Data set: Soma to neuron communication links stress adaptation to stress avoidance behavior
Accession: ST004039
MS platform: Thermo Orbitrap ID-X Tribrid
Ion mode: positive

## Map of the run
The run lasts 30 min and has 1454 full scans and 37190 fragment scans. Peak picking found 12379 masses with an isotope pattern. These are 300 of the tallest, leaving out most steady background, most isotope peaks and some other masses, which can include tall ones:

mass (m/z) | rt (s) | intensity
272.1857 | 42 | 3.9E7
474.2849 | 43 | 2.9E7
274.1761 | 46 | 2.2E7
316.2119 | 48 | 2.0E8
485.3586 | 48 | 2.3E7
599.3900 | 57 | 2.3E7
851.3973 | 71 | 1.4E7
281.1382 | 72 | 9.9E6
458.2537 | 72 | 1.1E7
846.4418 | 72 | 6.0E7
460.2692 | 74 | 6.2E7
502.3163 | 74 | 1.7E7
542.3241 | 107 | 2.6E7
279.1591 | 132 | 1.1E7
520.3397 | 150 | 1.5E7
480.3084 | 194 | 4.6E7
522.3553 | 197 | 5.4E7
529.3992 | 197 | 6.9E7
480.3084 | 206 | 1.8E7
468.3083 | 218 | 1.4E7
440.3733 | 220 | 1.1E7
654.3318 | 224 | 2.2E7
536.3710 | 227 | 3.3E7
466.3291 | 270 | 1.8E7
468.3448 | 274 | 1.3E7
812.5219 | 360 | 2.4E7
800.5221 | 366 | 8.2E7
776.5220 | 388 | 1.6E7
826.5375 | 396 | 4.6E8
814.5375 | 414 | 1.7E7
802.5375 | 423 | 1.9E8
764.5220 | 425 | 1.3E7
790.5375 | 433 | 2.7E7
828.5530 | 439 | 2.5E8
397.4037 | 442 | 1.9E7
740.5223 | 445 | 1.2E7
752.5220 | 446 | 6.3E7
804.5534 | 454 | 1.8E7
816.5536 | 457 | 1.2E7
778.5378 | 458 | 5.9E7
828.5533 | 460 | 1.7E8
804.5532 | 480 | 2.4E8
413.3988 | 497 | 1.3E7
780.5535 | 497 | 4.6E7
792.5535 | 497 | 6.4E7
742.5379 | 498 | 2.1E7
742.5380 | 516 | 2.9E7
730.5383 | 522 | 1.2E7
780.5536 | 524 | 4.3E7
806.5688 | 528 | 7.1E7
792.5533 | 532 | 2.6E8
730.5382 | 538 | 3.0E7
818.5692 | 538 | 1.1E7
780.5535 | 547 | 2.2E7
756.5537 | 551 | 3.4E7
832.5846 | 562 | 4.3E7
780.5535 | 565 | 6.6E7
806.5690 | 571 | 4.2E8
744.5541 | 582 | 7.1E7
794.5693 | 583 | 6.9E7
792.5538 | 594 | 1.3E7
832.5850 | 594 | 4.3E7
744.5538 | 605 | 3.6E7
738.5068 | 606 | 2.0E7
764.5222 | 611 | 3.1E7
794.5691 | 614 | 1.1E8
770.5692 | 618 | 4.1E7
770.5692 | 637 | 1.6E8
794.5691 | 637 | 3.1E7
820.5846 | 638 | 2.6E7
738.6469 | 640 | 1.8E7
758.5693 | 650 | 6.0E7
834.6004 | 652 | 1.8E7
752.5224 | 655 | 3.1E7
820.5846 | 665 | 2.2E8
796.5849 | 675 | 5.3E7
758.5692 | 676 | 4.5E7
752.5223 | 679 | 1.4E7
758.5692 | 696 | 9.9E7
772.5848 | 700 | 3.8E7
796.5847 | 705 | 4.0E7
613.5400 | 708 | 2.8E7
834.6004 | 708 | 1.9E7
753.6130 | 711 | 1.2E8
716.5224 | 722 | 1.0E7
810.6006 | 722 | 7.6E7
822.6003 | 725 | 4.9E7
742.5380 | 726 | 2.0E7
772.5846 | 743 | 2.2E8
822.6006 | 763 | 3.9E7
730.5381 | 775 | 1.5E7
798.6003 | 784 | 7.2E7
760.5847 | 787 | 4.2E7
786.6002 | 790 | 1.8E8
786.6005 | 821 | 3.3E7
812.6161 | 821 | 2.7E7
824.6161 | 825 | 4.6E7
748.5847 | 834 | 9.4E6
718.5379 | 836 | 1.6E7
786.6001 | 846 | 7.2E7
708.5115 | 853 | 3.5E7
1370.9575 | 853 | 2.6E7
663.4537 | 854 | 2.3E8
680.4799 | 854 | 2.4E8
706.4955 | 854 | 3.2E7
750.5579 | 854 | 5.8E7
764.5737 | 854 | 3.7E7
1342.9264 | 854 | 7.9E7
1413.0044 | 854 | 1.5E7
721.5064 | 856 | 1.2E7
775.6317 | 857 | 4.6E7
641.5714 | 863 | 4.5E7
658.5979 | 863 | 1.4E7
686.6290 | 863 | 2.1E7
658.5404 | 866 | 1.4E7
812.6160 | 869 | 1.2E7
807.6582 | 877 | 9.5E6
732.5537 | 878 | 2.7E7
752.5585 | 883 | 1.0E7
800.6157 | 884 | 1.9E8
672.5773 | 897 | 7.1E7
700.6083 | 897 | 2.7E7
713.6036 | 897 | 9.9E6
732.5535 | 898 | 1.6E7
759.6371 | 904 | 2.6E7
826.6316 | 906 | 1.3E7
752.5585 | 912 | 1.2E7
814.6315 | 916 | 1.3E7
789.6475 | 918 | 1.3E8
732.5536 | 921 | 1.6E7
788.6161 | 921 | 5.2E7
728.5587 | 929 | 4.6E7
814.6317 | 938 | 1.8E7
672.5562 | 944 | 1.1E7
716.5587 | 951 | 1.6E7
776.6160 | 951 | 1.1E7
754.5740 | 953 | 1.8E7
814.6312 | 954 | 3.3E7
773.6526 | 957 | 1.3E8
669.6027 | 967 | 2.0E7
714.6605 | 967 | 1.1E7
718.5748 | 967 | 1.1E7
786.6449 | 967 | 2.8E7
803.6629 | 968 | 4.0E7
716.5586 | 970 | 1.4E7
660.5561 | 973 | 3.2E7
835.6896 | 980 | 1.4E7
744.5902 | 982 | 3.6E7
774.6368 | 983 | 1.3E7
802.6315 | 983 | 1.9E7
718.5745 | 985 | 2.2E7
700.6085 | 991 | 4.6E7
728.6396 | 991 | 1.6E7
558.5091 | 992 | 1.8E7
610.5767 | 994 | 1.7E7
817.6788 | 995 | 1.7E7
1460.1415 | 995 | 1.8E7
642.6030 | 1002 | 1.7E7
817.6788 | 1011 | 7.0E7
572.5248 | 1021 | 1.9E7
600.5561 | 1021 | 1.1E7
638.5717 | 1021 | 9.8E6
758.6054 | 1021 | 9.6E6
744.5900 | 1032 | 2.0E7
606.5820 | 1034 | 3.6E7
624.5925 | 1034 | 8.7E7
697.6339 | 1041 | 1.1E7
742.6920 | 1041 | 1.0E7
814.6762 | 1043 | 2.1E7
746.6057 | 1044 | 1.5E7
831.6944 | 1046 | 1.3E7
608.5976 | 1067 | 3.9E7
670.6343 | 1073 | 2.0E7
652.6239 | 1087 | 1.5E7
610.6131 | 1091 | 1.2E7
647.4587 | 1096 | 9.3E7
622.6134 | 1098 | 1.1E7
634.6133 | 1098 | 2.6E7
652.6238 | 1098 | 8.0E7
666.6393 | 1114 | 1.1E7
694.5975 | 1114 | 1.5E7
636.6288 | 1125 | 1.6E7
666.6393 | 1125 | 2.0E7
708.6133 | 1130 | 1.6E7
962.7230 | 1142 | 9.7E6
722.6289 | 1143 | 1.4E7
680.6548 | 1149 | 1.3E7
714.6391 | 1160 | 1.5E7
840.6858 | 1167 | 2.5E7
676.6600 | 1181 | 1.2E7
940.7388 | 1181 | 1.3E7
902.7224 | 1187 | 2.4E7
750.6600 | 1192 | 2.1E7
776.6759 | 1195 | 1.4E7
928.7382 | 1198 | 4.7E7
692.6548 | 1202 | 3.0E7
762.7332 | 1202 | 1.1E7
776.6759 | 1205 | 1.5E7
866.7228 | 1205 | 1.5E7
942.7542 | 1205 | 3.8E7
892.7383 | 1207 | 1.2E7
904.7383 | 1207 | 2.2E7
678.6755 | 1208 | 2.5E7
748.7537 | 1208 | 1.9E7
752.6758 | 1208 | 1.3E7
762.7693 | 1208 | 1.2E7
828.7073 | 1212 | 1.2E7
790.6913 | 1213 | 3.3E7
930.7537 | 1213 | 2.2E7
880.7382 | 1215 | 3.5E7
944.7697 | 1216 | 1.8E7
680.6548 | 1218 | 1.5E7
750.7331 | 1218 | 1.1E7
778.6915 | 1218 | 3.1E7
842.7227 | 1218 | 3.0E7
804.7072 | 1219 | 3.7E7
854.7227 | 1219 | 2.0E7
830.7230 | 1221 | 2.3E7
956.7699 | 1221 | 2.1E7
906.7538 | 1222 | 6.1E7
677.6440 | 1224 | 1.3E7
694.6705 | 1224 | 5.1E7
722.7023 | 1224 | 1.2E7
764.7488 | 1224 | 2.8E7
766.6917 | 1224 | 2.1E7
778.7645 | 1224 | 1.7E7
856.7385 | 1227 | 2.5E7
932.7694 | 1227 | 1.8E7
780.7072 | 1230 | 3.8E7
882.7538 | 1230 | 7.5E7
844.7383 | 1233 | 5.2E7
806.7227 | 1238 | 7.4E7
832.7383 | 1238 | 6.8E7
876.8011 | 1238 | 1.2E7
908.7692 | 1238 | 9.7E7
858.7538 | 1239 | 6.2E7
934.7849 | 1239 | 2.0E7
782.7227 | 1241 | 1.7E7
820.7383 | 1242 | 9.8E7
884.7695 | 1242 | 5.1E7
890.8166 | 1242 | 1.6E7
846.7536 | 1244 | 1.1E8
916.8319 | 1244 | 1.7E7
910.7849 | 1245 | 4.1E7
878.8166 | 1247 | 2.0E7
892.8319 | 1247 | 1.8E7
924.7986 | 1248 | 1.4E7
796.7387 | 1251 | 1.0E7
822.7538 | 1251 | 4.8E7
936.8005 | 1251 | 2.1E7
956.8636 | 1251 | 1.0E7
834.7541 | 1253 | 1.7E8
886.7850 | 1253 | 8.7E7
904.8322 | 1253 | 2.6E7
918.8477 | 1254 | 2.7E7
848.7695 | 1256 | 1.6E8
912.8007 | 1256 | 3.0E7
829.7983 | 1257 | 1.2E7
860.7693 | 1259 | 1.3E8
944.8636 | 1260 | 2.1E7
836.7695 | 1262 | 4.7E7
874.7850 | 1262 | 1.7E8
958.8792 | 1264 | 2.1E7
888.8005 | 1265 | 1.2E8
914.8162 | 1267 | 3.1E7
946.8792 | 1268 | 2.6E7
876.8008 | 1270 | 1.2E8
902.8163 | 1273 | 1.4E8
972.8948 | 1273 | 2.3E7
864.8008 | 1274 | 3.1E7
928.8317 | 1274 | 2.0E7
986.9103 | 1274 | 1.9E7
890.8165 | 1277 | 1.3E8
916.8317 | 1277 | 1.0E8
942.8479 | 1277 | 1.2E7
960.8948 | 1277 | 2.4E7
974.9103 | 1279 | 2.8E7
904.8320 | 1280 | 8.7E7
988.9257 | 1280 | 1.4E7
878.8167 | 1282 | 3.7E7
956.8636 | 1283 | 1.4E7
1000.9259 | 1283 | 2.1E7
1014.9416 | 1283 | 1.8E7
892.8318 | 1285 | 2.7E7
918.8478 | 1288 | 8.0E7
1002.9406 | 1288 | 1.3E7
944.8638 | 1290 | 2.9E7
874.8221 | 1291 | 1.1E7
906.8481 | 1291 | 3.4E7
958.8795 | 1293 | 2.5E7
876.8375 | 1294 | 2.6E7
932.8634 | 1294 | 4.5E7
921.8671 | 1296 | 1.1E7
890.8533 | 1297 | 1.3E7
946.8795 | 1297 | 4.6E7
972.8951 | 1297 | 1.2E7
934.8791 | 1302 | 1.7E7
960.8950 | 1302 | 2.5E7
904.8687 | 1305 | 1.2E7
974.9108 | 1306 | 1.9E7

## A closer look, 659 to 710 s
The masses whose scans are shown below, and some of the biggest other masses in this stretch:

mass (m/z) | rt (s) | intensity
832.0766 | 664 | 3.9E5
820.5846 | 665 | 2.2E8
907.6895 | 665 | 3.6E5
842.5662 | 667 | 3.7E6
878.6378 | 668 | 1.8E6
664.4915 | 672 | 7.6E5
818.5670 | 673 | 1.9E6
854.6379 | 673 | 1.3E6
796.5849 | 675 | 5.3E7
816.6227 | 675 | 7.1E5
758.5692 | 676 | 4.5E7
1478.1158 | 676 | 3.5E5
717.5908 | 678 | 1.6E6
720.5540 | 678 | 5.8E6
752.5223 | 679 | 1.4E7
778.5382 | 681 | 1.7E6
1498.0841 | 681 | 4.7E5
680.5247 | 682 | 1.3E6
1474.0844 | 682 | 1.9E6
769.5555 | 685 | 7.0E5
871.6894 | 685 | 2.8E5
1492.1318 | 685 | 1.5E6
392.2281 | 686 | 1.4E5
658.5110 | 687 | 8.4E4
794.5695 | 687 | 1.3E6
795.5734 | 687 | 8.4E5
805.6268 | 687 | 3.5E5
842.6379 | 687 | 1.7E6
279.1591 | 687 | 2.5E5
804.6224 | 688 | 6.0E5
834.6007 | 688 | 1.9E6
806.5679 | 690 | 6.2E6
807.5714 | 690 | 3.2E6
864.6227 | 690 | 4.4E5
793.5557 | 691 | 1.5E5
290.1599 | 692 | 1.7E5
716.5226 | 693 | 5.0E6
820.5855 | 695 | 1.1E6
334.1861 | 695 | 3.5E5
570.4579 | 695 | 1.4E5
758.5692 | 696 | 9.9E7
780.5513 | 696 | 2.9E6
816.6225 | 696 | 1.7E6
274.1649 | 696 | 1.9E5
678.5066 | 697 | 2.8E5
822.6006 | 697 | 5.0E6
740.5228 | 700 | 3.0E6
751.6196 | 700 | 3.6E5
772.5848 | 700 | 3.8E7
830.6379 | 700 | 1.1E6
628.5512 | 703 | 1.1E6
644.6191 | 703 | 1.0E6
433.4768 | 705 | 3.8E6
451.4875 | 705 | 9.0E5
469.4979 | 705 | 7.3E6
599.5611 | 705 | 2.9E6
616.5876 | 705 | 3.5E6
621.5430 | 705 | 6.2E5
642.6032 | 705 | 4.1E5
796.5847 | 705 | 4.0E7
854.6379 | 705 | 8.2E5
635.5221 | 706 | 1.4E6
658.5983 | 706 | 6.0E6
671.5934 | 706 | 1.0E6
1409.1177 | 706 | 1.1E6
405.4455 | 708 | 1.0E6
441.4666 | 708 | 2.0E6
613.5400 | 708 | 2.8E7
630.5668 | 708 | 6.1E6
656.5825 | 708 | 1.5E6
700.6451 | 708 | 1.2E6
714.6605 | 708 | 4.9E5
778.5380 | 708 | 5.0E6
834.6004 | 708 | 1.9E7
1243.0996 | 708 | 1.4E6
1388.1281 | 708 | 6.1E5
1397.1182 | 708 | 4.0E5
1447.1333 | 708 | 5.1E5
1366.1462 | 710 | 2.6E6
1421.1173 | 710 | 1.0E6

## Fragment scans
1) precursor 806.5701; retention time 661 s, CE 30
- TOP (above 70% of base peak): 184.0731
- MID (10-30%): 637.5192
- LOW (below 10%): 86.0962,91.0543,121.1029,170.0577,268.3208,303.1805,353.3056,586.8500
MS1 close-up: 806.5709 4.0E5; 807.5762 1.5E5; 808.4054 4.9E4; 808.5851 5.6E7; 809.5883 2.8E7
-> [M+H]+ of PC 38:6, C46H80NO8P (rule-based lipid annotation).
Peaks:
637.5192: C42H69O4+
184.0731: C5H15NO4P+
170.0577: C4H13NO4P+
86.0962: C5H12N+

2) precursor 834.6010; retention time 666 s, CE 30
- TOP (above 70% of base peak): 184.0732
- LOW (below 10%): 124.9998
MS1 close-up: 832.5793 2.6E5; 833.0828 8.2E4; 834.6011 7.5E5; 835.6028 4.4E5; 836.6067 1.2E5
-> Likely formula C48H84NO8P ([M+H]+, ion C48H85NO8P+). Estimated probability 0.99.
Peaks:
184.0732: C5H15NO4P+

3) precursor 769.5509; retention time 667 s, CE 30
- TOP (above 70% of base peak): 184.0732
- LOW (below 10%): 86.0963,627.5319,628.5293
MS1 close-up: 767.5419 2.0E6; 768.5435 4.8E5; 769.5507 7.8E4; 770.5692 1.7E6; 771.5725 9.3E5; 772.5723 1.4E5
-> Tentative composition C42H78N2O8P+. Estimated probability 0.72.
Peaks:
628.5293: C40H70NO4+
184.0732: C5H15NO4P+

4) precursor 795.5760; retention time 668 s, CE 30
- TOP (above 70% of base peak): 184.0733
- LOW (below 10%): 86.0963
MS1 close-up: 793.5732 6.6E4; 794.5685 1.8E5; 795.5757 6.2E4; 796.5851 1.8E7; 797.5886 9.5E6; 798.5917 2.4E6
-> Tentatively the lipid PS 35:1 (C41H78NO10P, [M+NH4]+). The selected precursor is its M+2 isotope peak. Estimated probability 0.56.

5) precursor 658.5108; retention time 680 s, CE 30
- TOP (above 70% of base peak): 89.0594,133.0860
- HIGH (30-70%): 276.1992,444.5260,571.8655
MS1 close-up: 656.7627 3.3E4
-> Tentative composition C33H72NO11+. This scan alone may not settle the call. Estimated probability 0.70.
Possible structures for C33H68O11 [M+NH4]+ (probability):
0.13 C13-Alcohol-10-ethoxylate, CCCCCCCCCCCCCOCCOCCOCCOCCOCCOCCOCCOCCOCCOCCO
0.87 other
Peaks:
133.0860: C6H13O3+
89.0594: C4H9O2+

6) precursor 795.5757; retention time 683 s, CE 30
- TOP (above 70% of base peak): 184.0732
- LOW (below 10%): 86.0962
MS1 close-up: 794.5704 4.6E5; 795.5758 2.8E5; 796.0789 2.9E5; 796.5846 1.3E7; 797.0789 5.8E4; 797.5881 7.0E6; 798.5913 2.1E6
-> Tentative composition C45H81NO8P+. The spectrum may be mixed.

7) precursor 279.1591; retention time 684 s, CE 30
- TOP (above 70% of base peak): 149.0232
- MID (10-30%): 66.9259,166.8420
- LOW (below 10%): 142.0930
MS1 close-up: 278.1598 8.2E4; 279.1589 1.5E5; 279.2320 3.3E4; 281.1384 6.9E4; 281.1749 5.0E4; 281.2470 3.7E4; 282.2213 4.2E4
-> Likely formula C16H22O4 ([M+H]+, ion C16H23O4+). Estimated probability 0.73.
Possible structures for C16H22O4 [M+H]+ (probability):
0.26 Dibutyl phthalate, CCCCOC(=O)c1ccccc1C(=O)OCCCC
0.05 Diisobutyl phthalate, CC(C)COC(=O)c1ccccc1C(=O)OCC(C)C
0.04 Octyl hydrogen phthalate, CCCCCCCCOC(=O)c1ccccc1C(=O)O
0.65 other
Peaks:
149.0232: C8H5O3+

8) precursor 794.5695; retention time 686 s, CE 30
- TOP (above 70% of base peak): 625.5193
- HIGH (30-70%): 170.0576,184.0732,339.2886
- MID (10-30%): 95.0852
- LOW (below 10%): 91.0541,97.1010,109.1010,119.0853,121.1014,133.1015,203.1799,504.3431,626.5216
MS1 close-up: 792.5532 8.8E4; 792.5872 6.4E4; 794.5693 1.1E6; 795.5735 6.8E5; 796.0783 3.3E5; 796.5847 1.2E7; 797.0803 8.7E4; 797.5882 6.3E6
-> Likely formula C45H80NO8P ([M+H]+, ion C45H81NO8P+). Estimated probability 0.98.
Peaks:
625.5193: C41H69O4+
504.3431: C26H51NO6P+
339.2886: C21H39O3+
203.1799: C15H23+
184.0732: C5H15NO4P+
170.0576: C4H13NO4P+
133.1015: C10H13+
121.1014: C9H13+
119.0853: C9H11+
109.1010: C8H13+
97.1010: C7H13+
95.0852: C7H11+
91.0541: C7H7+

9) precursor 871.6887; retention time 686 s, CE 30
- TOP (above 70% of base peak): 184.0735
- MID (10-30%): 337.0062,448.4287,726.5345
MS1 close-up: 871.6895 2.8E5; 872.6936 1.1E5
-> Tentative composition C49H96N2O8P+. This scan alone may not settle the call. Estimated probability 0.70.
Peaks:
184.0735: C5H15NO4P+

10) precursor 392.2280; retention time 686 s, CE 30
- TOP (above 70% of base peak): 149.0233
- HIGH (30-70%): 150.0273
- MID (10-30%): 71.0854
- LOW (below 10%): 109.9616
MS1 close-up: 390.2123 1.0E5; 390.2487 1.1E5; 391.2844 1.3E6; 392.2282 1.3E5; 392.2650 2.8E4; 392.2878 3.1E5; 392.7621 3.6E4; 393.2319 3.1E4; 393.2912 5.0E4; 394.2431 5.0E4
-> Tentative composition C18H34NO8+. Another ion of the same compound would help confirm this. Estimated probability 0.73. The spectrum may be mixed.
Peaks:
149.0233: C8H5O3+
71.0854: C5H11+

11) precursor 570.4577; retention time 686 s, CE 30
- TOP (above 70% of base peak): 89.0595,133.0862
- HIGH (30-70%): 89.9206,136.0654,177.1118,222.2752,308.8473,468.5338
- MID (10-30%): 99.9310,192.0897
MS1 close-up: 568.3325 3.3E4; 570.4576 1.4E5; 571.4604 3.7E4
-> The ion is C29H64NO9+. This scan alone may not settle the call. Some main peaks are unassigned, so the spectrum may be mixed.

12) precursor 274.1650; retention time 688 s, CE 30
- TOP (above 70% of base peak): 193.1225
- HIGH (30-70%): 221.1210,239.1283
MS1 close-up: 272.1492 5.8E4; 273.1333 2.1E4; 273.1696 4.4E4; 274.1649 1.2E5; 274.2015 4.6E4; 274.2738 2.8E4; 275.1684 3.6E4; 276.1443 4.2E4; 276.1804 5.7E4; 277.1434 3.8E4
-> Tentative composition C13H24NO5+. Estimated probability 0.87.
Peaks:
239.1283: C13H19O4+
193.1225: C12H17O2+

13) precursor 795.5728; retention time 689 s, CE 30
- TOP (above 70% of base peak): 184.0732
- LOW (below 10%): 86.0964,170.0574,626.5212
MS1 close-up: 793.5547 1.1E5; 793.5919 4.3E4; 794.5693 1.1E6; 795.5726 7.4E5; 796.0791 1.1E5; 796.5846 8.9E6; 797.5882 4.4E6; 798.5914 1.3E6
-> Tentatively PE-NMe2(18:3(6Z,9Z,12Z)/20:2(11Z,14Z)), CCCCCC=CCC=CCC=CCCCCC(=O)OCC(COP(=O)(O)OCCN(C)C)OC(=O)CCCCCCCCCC=CCC=CCCCCC or a related isomer (C45H80NO8P, [M+H]+). The selected precursor is its M+1 isotope peak. Estimated probability 0.52.

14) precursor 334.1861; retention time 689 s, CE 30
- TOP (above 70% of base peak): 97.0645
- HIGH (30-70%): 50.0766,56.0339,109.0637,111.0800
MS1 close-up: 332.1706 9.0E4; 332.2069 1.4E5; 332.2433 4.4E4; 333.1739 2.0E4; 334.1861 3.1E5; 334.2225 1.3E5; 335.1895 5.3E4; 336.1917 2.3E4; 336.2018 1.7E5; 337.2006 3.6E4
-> Tentative composition C15H28NO7+. This scan alone may not settle the call. Estimated probability 0.84.
Peaks:
111.0800: C7H11O+
109.0637: C7H9O+
97.0645: C6H9O+

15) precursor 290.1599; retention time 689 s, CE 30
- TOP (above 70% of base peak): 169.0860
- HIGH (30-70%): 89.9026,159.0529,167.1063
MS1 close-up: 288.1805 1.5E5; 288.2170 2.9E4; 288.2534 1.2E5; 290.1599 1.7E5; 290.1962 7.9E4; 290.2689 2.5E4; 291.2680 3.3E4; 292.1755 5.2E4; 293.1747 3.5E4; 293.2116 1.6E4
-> The ion is C13H24NO6+. This scan alone may not settle the call. Estimated probability 0.95.
Peaks:
169.0860: C9H13O3+
167.1063: C10H15O2+

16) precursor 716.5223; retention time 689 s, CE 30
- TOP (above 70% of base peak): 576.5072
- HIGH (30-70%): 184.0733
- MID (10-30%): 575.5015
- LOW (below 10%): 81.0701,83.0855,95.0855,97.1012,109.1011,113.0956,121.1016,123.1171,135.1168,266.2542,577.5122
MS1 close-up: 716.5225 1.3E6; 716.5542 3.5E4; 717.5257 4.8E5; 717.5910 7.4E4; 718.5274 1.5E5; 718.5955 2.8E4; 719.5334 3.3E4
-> The ion is C39H75NO8P+.

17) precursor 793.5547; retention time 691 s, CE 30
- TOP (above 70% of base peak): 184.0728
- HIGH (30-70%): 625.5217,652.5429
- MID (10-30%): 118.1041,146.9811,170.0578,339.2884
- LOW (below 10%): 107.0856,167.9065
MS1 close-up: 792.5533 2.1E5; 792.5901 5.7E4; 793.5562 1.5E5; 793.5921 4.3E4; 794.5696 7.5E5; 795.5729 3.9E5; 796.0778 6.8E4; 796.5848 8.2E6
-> Tentative composition C45H79NO8P+. Estimated probability 0.85. Class: Glycerophospholipids. The selected precursor is its M+1 isotope peak.

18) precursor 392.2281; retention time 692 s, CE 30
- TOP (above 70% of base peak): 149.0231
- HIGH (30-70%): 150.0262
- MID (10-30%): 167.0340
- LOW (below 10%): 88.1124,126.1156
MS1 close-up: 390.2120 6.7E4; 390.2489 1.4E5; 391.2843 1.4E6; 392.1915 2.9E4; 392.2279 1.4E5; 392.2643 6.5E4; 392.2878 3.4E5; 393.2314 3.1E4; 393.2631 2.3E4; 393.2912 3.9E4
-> Tentative composition C18H34NO8+. Another ion of the same compound would help confirm this. Estimated probability 0.72. The spectrum may be mixed.
Peaks:
167.0340: C8H7O4+
149.0231: C8H5O3+
88.1124: C5H14N+

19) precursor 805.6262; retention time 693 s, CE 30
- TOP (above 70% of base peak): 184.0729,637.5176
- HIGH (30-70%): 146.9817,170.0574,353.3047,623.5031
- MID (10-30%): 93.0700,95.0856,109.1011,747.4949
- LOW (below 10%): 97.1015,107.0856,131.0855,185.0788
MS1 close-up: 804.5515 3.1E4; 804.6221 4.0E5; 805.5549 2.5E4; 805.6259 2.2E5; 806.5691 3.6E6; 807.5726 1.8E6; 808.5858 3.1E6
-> By mass alone: 131.0855 C10H11+, 109.1011 C8H13+, 107.0856 C8H11+, 95.0856 C7H11+, 93.0700 C7H9+.

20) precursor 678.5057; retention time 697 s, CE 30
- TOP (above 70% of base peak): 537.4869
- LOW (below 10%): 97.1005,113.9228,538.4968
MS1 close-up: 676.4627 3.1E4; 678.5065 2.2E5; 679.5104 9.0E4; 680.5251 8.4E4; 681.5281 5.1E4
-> The ion is C36H73NO8P+. Estimated probability 0.90.
Peaks:
537.4869: C34H65O4+
97.1005: C7H13+

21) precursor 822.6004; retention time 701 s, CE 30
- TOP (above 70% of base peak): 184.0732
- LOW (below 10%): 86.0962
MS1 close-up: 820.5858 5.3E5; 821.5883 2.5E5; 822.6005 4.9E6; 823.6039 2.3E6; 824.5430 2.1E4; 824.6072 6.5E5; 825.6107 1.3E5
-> Tentative composition C47H85NO8P+.
Peaks:
184.0732: C5H15NO4P+

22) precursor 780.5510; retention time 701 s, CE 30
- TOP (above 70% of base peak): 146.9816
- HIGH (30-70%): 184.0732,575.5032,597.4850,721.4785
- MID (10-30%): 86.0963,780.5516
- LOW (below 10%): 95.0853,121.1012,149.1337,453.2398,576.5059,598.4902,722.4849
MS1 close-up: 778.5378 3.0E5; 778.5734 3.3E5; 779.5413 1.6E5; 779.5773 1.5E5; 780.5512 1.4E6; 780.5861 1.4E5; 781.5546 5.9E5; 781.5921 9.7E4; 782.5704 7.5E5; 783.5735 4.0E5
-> Likely formula C42H80NO8P ([M+Na]+, ion C42H80NNaO8P+). Estimated probability 0.97.
Peaks:
780.5516: C42H80NNaO8P+ precursor
721.4785: C39H71NaO8P+
575.5032: C37H67O4+
146.9816: C2H5NaO4P+
86.0963: C5H12N+

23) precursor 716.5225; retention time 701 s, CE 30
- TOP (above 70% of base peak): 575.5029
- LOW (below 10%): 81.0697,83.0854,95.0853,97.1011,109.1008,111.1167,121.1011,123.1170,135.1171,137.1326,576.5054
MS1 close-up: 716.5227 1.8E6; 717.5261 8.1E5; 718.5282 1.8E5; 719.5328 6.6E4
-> Level 3: PE 34:2 | C39H74NO8P | [M+H]+. Sum composition; the individual chains are not resolved.
Peaks:
575.5029: C37H67O4+
135.1171: C10H15+
123.1170: C9H15+
109.1008: C8H13+
97.1011: C7H13+
95.0853: C7H11+
83.0854: C6H11+
81.0697: C6H9+

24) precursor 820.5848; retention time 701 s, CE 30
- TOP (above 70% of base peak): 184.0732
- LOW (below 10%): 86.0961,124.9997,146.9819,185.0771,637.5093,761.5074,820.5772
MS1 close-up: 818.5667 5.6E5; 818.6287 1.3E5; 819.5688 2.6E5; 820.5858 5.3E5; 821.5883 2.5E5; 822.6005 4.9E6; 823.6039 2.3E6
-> Likely formula C47H82NO8P ([M+H]+, ion C47H83NO8P+). Estimated probability 0.95.
Peaks:
820.5772: C47H83NO8P+ precursor
184.0732: C5H15NO4P+
86.0961: C5H12N+

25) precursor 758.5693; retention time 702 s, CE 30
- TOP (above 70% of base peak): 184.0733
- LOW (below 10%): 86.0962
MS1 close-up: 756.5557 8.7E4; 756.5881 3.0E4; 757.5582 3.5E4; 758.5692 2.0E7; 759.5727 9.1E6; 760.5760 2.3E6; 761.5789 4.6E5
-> Lipid PC 34:2 (C42H80NO8P, [M+H]+); chains and positions are not fixed. Estimated probability 0.99.
Peaks:
184.0733: C5H15NO4P+

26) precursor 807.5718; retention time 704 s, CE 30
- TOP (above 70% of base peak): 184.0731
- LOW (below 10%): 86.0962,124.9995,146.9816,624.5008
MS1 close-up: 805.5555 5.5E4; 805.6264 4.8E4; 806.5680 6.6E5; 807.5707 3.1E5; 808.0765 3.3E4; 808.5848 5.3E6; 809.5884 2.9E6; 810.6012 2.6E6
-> Tentative composition C44H82NNaO8P+. The selected precursor is its M+1 isotope peak. Estimated probability 0.64.

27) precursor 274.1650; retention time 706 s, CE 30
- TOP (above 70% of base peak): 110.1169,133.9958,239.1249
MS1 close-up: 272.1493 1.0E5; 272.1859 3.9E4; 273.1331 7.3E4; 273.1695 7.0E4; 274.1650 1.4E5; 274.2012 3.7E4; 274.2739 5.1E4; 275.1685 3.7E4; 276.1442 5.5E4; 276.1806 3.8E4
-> The ion is C13H24NO5+. This scan alone may not settle the call.

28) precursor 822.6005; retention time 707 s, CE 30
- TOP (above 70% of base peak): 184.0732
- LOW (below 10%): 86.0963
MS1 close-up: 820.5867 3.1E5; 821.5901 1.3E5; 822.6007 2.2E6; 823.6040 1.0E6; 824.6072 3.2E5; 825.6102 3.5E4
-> Tentative composition C47H85NO8P+.
Peaks:
184.0732: C5H15NO4P+

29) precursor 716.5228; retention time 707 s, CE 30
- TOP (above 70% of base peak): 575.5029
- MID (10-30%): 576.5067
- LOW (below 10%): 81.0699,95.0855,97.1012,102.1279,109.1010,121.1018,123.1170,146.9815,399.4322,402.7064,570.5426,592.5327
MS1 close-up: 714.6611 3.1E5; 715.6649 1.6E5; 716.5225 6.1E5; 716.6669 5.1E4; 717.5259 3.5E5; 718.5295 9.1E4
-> The ion is C39H75NO8P+. Estimated probability 1.00.
Peaks:
575.5029: C37H67O4+
109.1010: C8H13+
102.1279: C6H16N+
95.0855: C7H11+
81.0699: C6H9+

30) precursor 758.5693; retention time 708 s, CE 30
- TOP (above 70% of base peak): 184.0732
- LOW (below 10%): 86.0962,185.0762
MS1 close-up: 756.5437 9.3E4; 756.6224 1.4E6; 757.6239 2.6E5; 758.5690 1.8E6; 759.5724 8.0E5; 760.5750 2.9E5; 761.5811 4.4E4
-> phosphatidylcholine; PC 34:2; C42H80NO8P; [M+H]+. Sum composition; the individual chains are not resolved.
Peaks:
184.0732: C5H15NO4P+

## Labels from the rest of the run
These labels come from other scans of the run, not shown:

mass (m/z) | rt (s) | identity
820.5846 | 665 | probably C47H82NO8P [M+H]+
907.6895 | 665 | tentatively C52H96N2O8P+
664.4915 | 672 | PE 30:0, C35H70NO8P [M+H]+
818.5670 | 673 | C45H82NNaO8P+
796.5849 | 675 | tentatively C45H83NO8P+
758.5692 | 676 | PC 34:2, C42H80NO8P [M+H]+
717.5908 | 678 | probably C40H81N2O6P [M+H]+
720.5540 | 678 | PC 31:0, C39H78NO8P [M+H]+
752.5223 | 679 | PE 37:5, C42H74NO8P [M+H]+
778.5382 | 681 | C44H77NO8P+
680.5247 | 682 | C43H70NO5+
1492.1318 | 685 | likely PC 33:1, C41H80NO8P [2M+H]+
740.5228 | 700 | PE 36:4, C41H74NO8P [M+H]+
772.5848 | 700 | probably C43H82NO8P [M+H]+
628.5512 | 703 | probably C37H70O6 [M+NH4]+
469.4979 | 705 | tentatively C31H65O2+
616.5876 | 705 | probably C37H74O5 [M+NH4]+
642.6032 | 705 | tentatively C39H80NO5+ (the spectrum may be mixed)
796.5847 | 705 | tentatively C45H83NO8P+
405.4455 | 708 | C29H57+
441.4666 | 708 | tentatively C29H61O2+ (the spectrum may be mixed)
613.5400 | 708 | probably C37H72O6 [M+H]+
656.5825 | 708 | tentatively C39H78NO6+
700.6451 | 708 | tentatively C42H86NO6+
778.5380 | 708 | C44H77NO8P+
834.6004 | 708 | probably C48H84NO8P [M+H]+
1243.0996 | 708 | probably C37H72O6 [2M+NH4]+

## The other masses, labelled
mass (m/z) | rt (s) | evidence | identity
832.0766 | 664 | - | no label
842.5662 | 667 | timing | probably [M+Na]+ of the molecule that gives 820.5846 (C47H82NO8P)
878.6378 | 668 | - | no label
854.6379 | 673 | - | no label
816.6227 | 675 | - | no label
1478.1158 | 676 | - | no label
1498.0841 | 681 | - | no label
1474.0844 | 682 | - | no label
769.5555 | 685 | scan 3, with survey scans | probably an isotope peak of 768.5517, and not the ion that its scan alone suggests
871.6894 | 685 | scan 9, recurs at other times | tentatively C49H96N2O8P+ (perhaps background, or a peak's tail)
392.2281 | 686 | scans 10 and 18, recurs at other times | tentatively C18H34NO8+ (the spectrum may be mixed) (perhaps background, or a peak's tail)
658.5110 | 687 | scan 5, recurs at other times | tentatively C33H72NO11+ (perhaps background, or a peak's tail)
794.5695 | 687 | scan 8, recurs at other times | probably C45H80NO8P [M+H]+ (perhaps background, or a peak's tail)
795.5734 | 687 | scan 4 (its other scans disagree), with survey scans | probably an isotope peak of 794.5695
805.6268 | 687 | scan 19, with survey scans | probably an isotope peak of 804.6224
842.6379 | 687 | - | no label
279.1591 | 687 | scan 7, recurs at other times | probably C16H22O4 [M+H]+ (perhaps background, or a peak's tail)
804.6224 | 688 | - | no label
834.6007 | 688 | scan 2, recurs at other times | probably C48H84NO8P [M+H]+ (perhaps background, or a peak's tail)
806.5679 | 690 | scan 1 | PC 38:6, C46H80NO8P [M+H]+
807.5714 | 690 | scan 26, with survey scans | probably an isotope peak of 806.5679
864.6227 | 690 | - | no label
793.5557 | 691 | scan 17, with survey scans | probably an isotope peak of 792.5535
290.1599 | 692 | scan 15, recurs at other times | probably C13H24NO6+ (perhaps background, or a peak's tail)
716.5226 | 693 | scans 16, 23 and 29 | PE 34:2, C39H74NO8P [M+H]+
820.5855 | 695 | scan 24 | probably C47H82NO8P [M+H]+
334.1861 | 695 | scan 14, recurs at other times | tentatively C15H28NO7+ (perhaps background, or a peak's tail)
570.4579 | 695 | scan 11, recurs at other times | probably C29H64NO9+ (the spectrum may be mixed) (perhaps background, or a peak's tail)
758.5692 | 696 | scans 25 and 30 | PC 34:2, C42H80NO8P [M+H]+
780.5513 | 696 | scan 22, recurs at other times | probably C42H80NO8P [M+Na]+ (perhaps background, or a peak's tail)
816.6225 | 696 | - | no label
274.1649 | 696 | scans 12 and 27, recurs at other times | tentatively C13H24NO5+ (perhaps background, or a peak's tail)
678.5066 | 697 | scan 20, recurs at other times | C36H73NO8P+ (perhaps background, or a peak's tail)
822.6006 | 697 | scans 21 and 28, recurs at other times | tentatively C47H85NO8P+ (perhaps background, or a peak's tail)
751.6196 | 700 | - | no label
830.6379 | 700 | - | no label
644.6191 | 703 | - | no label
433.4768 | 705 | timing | probably [M+H-2H2O]+ of the molecule that gives 469.4979 (tentatively C31H64O2)
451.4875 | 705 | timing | probably [M+H-H2O]+ of the molecule that gives 469.4979 (tentatively C31H64O2)
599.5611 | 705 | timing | probably [M+H]+ of the molecule that gives 616.5876 (C37H74O5)
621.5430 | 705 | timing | probably [M+Na]+ of the molecule that gives 616.5876 (C37H74O5)
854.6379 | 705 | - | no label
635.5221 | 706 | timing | probably [M+Na]+ of the molecule that gives 613.5400 (C37H72O6)
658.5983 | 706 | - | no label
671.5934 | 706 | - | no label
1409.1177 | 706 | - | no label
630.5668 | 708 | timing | probably [M+NH4]+ of the molecule that gives 613.5400 (C37H72O6)
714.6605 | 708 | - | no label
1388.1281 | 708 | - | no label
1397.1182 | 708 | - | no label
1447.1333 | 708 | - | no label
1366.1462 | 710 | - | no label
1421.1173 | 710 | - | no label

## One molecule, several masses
- At 665 s, 2 masses probably come from one molecule, C47H82NO8P: 820.5846 [M+H]+ and 842.5662 [M+Na]+.
- At 705 s, 3 masses probably come from one molecule, C37H74O5: 616.5876 [M+NH4]+, 599.5611 [M+H]+ and 621.5430 [M+Na]+.
- At 705 s, 3 masses probably come from one molecule, C31H64O2: 469.4979 [M+H]+, 451.4875 [M+H-H2O]+ and 433.4768 [M+H-2H2O]+.
- At 708 s, 3 masses probably come from one molecule, C37H72O6: 613.5400 [M+H]+, 635.5221 [M+Na]+ and 630.5668 [M+NH4]+.